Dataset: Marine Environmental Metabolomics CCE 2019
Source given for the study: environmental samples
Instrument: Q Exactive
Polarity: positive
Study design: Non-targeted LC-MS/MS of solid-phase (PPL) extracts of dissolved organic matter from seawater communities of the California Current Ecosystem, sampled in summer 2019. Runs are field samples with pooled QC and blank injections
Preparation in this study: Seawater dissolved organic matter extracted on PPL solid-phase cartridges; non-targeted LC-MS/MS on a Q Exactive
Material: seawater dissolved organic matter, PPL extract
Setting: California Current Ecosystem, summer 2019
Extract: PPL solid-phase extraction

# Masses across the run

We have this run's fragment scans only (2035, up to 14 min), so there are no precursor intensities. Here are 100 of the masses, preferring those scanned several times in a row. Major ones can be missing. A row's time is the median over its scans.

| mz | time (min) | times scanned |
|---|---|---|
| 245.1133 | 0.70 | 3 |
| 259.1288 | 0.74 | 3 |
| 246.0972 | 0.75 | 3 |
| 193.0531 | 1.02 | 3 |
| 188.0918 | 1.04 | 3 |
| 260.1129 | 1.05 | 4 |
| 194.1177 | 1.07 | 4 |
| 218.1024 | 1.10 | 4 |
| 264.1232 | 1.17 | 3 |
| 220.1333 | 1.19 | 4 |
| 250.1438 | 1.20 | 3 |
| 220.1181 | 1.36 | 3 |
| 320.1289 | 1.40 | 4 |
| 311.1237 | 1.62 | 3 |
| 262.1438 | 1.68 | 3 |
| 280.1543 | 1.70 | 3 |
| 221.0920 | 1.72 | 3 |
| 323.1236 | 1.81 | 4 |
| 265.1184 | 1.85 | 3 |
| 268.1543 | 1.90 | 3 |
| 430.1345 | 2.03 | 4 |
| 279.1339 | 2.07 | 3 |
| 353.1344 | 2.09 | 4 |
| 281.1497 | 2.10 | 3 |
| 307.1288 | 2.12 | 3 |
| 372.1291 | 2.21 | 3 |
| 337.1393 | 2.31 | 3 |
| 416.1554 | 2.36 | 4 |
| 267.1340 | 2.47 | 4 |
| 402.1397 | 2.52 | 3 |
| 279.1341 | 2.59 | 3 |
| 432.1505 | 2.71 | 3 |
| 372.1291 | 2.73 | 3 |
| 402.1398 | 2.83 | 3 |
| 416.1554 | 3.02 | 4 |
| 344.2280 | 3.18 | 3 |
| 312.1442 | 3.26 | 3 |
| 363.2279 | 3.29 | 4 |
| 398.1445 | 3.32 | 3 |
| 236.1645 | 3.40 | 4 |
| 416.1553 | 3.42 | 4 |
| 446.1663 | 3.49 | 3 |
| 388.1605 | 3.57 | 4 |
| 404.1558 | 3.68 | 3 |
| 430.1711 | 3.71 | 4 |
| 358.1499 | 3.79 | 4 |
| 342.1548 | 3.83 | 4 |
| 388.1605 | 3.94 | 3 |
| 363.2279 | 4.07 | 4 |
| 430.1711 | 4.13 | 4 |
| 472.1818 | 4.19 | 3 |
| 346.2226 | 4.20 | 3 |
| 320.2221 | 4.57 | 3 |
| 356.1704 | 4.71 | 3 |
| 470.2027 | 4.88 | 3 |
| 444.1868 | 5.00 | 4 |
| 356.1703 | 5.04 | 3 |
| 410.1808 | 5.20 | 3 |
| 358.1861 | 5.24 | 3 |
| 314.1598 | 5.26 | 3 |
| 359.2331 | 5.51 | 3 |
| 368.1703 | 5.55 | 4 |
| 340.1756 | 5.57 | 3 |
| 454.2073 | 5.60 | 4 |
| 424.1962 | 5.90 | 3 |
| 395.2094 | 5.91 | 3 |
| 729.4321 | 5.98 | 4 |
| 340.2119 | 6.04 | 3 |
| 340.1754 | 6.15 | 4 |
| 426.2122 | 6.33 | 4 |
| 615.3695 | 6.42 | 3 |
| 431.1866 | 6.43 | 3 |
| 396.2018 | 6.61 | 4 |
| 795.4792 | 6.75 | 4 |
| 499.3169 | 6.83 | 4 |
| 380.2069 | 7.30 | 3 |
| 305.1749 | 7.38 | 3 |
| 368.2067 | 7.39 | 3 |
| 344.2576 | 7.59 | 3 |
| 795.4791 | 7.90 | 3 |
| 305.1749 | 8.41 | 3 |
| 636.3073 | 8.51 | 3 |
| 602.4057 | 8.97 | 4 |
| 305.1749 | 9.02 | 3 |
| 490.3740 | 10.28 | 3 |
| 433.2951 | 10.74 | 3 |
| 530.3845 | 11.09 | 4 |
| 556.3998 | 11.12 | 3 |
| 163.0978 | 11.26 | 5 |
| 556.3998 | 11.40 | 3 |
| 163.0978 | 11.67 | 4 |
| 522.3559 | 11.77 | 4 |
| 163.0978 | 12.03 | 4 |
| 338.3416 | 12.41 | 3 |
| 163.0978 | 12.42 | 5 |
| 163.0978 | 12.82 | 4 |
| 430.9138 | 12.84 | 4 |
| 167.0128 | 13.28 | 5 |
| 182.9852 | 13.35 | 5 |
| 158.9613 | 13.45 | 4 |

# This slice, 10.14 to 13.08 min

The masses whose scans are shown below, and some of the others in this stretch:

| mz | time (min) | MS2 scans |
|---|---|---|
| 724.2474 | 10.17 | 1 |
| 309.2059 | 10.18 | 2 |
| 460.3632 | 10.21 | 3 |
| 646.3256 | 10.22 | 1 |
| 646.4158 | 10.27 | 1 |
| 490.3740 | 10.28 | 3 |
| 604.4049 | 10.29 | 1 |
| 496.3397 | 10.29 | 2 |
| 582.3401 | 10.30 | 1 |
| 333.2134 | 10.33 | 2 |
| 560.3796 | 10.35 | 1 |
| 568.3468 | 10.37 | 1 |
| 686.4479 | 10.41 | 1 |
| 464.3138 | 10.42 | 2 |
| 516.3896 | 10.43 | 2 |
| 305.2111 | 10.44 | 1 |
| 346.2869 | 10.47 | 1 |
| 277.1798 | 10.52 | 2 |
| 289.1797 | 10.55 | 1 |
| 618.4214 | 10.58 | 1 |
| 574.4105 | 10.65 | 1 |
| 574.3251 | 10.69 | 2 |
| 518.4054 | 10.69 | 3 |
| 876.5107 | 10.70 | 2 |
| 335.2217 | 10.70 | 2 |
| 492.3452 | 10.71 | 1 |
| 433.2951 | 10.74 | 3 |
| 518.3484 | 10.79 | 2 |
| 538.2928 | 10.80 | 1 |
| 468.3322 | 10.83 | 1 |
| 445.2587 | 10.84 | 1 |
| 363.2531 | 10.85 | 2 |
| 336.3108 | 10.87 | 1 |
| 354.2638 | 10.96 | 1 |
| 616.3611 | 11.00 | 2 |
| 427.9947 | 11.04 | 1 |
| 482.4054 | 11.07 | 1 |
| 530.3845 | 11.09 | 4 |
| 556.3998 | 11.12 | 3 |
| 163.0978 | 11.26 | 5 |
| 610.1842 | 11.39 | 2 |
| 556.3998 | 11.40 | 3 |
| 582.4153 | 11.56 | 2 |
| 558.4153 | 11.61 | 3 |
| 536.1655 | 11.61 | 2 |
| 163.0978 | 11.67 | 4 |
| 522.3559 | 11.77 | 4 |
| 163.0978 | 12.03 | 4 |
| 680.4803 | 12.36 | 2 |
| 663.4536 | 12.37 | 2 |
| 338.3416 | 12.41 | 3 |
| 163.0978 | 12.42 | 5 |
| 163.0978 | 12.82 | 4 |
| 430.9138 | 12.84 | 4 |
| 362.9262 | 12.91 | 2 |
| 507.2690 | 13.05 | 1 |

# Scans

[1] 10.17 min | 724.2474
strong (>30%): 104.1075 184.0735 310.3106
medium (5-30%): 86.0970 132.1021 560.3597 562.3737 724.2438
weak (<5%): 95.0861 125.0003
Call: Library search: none. Formula: undetermined. Fragments with one fitting formula: 132.1021 C6H14NO2+, 104.1075 C5H14NO+, 86.0970 C5H12N+. Possible markers: 104.1075 (choline).

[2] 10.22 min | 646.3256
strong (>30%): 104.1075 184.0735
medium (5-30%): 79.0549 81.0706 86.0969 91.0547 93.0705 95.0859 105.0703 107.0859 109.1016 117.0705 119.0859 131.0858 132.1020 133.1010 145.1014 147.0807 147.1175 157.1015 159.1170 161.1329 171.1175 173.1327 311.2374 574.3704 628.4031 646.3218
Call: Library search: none. Formula: undetermined. Fragments with one fitting formula: 173.1327 C13H17+, 171.1175 C13H15+, 161.1329 C12H17+, 159.1170 C12H15+, 157.1015 C12H13+, 147.1175 C11H15+, 147.0807 C10H11O+, 132.1020 C6H14NO2+, 131.0858 C10H11+, 119.0859 C9H11+, 117.0705 C9H9+, 109.1016 C8H13+, 107.0859 C8H11+, 105.0703 C8H9+, 104.1075 C5H14NO+, 95.0859 C7H11+, 93.0705 C7H9+, 91.0547 C7H7+, 86.0969 C5H12N+, 81.0706 C6H9+, 79.0549 C6H7+. Possible markers: 104.1075 (choline), 91.0547 (benzyl or tropylium).

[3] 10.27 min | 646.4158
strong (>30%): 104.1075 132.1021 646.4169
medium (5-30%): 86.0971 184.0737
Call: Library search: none. Tentative formulas, best first: C33H60NO11+ 0.83. Fragments with one fitting formula: 132.1021 C6H14NO2+, 104.1075 C5H14NO+, 86.0971 C5H12N+. Possible markers: 104.1075 (choline).

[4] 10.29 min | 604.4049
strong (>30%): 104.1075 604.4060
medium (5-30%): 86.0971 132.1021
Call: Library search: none. Tentative formulas, best first: C31H58NO10+ 0.72. Fragments with one fitting formula: 132.1021 C6H14NO2+, 104.1075 C5H14NO+, 86.0971 C5H12N+. Possible markers: 104.1075 (choline).

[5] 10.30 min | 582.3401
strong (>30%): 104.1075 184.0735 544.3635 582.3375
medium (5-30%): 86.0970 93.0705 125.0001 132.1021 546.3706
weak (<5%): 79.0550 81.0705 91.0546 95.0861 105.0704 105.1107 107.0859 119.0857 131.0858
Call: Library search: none. Formula: undetermined. Fragments with one fitting formula: 132.1021 C6H14NO2+, 104.1075 C5H14NO+, 93.0705 C7H9+, 86.0970 C5H12N+. Possible markers: 104.1075 (choline).

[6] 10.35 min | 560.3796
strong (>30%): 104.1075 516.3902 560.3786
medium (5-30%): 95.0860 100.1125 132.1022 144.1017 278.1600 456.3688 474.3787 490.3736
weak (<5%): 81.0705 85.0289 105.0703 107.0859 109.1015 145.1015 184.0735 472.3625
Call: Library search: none. Tentative formulas, best first: C29H54NO9+ 0.72. Assuming C29H54NO9+: assigned ions: 516.3902 C28H54NO7+, 456.3688 C26H50NO5+, 278.1600 C12H24NO6+, 144.1017 C7H14NO2+, 132.1022 C6H14NO2+, 109.1015 C8H13+, 107.0859 C8H11+, 105.0703 C8H9+, 104.1075 C5H14NO+, 100.1125 C6H14N+, 95.0860 C7H11+, 85.0289 C4H5O2+, 81.0705 C6H9+.

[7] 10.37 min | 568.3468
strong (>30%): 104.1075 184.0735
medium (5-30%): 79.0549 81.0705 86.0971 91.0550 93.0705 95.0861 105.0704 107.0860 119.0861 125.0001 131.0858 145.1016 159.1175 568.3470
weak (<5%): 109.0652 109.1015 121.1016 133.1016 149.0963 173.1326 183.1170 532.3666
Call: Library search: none. Tentative formulas, best first: C30H50NO9+ 0.16. Fragments with one fitting formula: 159.1175 C12H15+, 131.0858 C10H11+, 119.0861 C9H11+, 107.0860 C8H11+, 105.0704 C8H9+, 104.1075 C5H14NO+, 95.0861 C7H11+, 93.0705 C7H9+, 91.0550 C7H7+, 86.0971 C5H12N+, 81.0705 C6H9+, 79.0549 C6H7+. Possible markers: 104.1075 (choline).

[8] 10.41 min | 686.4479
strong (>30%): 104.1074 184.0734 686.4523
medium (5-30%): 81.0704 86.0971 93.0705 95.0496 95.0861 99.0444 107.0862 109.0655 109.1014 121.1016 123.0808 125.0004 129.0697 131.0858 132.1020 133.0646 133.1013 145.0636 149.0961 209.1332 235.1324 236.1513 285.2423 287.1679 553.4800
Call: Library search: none. Formula: undetermined. Fragments with one fitting formula: 133.1013 C10H13+, 132.1020 C6H14NO2+, 131.0858 C10H11+, 123.0808 C8H11O+, 121.1016 C9H13+, 109.1014 C8H13+, 109.0655 C7H9O+, 107.0862 C8H11+, 104.1074 C5H14NO+, 99.0444 C5H7O2+, 95.0861 C7H11+, 95.0496 C6H7O+, 93.0705 C7H9+, 86.0971 C5H12N+, 81.0704 C6H9+. Possible markers: 104.1074 (choline).

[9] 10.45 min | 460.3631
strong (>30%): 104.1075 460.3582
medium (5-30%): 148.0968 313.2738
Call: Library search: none. Tentative formulas, best first: C25H50NO6+ 0.83. Fragments with one fitting formula: 148.0968 C6H14NO3+, 104.1075 C5H14NO+. Possible markers: 104.1075 (choline).

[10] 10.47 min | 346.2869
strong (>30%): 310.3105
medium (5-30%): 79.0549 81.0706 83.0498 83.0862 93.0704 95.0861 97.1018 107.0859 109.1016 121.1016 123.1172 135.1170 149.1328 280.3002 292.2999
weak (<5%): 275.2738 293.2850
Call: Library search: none. Formula: undetermined. Precursor loses HCl to 310.3105. Fragments with one fitting formula: 149.1328 C11H17+, 135.1170 C10H15+, 123.1172 C9H15+, 121.1016 C9H13+, 109.1016 C8H13+, 107.0859 C8H11+, 97.1018 C7H13+, 95.0861 C7H11+, 93.0704 C7H9+, 83.0862 C6H11+, 83.0498 C5H7O+, 81.0706 C6H9+, 79.0549 C6H7+.

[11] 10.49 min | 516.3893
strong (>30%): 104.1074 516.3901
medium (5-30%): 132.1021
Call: Tentatively LDGCC 18:1, CCCCCCCCC=CCCCCCCCC(=O)OCC(O)COC(OCC[N+](C)(C)C)C(=O)[O-] or a related isomer (C28H53NO7, [M+H]+). (p = 0.63).
Annotated peaks: 104.1074: C5H14NO+; 132.1021: C6H14NO2+; 516.3901: precursor

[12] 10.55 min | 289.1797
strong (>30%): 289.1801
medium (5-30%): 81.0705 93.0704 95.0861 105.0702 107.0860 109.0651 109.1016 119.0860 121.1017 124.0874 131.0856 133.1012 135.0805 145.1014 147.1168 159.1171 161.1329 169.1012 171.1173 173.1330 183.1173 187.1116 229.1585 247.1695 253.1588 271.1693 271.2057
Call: The ion is C18H25O3+. (p = 1.00).
Annotated peaks: 81.0705: C6H9+; 93.0704: C7H9+; 95.0861: C7H11+; 105.0702: C8H9+; 107.0860: C8H11+; 109.0651: C7H9O+; 109.1016: C8H13+; 119.0860: C9H11+; 121.1017: C9H13+; 131.0856: C10H11+; 133.1012: C10H13+; 135.0805: C9H11O+; 147.1168: C11H15+; 159.1171: C12H15+; 161.1329: C12H17+; 169.1012: C13H13+; 171.1173: C13H15+; 173.1330: C13H17+; 183.1173: C14H15+; 187.1116: C13H15O+; 247.1695: C16H23O2+; 253.1588: C18H21O+; 271.1693: C18H23O2+; 289.1801: precursor

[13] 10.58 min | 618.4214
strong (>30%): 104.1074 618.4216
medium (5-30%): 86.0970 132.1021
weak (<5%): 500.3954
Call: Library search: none. Tentative formulas, best first: C32H60NO10+ 0.76. Fragments with one fitting formula: 132.1021 C6H14NO2+, 104.1074 C5H14NO+, 86.0970 C5H12N+. Possible markers: 104.1074 (choline).

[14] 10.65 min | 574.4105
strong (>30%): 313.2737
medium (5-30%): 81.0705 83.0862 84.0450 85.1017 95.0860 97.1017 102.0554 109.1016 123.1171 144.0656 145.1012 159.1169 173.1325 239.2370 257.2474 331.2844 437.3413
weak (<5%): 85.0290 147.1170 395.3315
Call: The ion is C34H56NO6+. This ion alone may not settle the call.

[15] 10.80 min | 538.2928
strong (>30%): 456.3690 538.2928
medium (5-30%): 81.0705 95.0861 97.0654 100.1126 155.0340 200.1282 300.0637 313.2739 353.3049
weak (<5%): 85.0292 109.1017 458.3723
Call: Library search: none. Formula: undetermined. Fragments with one fitting formula: 100.1126 C6H14N+, 97.0654 C6H9O+, 95.0861 C7H11+, 81.0705 C6H9+.

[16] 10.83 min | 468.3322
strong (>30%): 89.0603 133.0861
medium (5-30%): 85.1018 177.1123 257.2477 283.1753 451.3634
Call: Tentative composition C26H46NO6+. (p = 0.67).
Annotated peaks: 85.1018: C6H13+; 257.2477: C16H33O2+

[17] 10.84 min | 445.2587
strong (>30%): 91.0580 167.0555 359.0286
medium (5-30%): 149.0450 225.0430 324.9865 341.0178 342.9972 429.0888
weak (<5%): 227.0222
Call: Reads as siloxane background ion. (p = 0.95)

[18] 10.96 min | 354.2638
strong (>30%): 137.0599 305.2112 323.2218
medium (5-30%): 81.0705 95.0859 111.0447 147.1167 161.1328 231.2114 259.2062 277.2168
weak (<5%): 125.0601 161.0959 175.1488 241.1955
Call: C20H36NO4+; most likely C20H32O4 as [M+NH4]+. No structure assigned. (p = 0.86).
Annotated peaks: 81.0705: C6H9+; 95.0859: C7H11+; 111.0447: C6H7O2+; 125.0601: C7H9O2+; 137.0599: C8H9O2+; 147.1167: C11H15+; 161.0959: C11H13O+; 161.1328: C12H17+; 175.1488: C13H19+; 231.2114: C17H27+; 241.1955: C18H25+; 259.2062: C18H27O+; 277.2168: C18H29O2+; 305.2112: C19H29O3+

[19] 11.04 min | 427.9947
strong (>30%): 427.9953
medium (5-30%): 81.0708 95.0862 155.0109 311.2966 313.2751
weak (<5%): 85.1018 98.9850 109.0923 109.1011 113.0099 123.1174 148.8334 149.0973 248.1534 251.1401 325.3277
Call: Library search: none. Formula: undetermined. Fragments with one fitting formula: 123.1174 C9H15+, 109.1011 C8H13+, 95.0862 C7H11+, 85.1018 C6H13+.

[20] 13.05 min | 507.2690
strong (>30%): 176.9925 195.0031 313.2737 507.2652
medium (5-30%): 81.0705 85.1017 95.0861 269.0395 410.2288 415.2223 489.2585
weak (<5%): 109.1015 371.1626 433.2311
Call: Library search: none. Formula: undetermined. Fragments with one fitting formula: 95.0861 C7H11+, 85.1017 C6H13+, 81.0705 C6H9+.

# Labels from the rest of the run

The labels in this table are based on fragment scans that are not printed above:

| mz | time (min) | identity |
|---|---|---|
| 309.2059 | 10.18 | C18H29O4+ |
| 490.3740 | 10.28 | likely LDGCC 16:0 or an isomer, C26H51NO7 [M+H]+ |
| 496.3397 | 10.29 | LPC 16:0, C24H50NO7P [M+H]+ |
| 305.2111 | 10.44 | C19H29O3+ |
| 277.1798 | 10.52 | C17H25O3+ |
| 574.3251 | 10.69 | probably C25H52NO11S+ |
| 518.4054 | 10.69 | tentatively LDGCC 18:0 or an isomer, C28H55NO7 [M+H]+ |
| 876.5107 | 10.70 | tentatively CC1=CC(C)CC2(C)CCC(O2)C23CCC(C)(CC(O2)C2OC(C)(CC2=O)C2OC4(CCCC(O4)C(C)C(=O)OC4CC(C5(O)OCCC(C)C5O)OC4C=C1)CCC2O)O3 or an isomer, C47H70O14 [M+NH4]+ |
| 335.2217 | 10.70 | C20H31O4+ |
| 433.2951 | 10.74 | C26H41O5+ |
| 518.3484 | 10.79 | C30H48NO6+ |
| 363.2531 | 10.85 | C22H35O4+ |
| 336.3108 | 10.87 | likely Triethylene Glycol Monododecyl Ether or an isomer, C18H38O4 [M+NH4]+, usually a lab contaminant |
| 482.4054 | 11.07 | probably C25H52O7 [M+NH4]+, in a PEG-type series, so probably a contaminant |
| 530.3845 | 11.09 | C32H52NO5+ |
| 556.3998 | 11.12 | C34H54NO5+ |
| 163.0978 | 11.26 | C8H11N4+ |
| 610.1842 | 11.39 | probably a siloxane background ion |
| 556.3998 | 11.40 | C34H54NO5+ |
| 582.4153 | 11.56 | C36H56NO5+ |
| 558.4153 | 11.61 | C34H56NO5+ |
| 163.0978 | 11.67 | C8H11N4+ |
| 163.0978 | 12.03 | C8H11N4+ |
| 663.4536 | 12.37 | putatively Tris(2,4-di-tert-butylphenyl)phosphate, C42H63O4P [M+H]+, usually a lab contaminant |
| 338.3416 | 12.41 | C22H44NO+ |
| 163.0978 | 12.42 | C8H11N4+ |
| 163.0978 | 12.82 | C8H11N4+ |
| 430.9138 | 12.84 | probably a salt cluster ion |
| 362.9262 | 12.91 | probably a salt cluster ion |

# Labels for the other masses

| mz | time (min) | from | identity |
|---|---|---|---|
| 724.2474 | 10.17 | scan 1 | unknown |
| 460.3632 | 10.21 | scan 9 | unknown |
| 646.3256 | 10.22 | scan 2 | unknown |
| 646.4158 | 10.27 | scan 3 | unknown |
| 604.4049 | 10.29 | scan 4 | unknown |
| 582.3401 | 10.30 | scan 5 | unknown |
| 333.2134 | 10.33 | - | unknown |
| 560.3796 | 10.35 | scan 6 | unknown |
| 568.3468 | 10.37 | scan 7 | unknown |
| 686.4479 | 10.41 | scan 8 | unknown |
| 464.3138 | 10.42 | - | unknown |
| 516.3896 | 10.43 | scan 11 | tentatively LDGCC 18:1 or an isomer, C28H53NO7 [M+H]+ |
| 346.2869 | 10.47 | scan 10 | unknown |
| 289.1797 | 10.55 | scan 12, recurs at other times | C18H25O3+ (perhaps background, or a peak's tail) |
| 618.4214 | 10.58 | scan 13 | unknown |
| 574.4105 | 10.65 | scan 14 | probably C34H56NO6+ |
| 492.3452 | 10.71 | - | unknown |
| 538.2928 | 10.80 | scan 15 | unknown |
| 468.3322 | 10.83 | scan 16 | tentatively C26H46NO6+ |
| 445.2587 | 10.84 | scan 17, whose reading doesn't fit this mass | unknown |
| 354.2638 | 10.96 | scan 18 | probably C20H32O4 [M+NH4]+ |
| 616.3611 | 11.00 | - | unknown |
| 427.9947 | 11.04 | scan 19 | unknown |
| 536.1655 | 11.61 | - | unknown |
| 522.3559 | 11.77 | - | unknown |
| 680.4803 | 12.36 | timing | probably [M+NH4]+ of the molecule that gives 663.4536 (putatively Tris(2,4-di-tert-butylphenyl)phosphate), usually a lab contaminant |
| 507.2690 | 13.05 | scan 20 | unknown |

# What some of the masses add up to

- At 12.37 min, 2 masses probably come from one molecule, putatively Tris(2,4-di-tert-butylphenyl)phosphate (C42H63O4P), usually a lab contaminant: 663.4536 [M+H]+ and 680.4803 [M+NH4]+.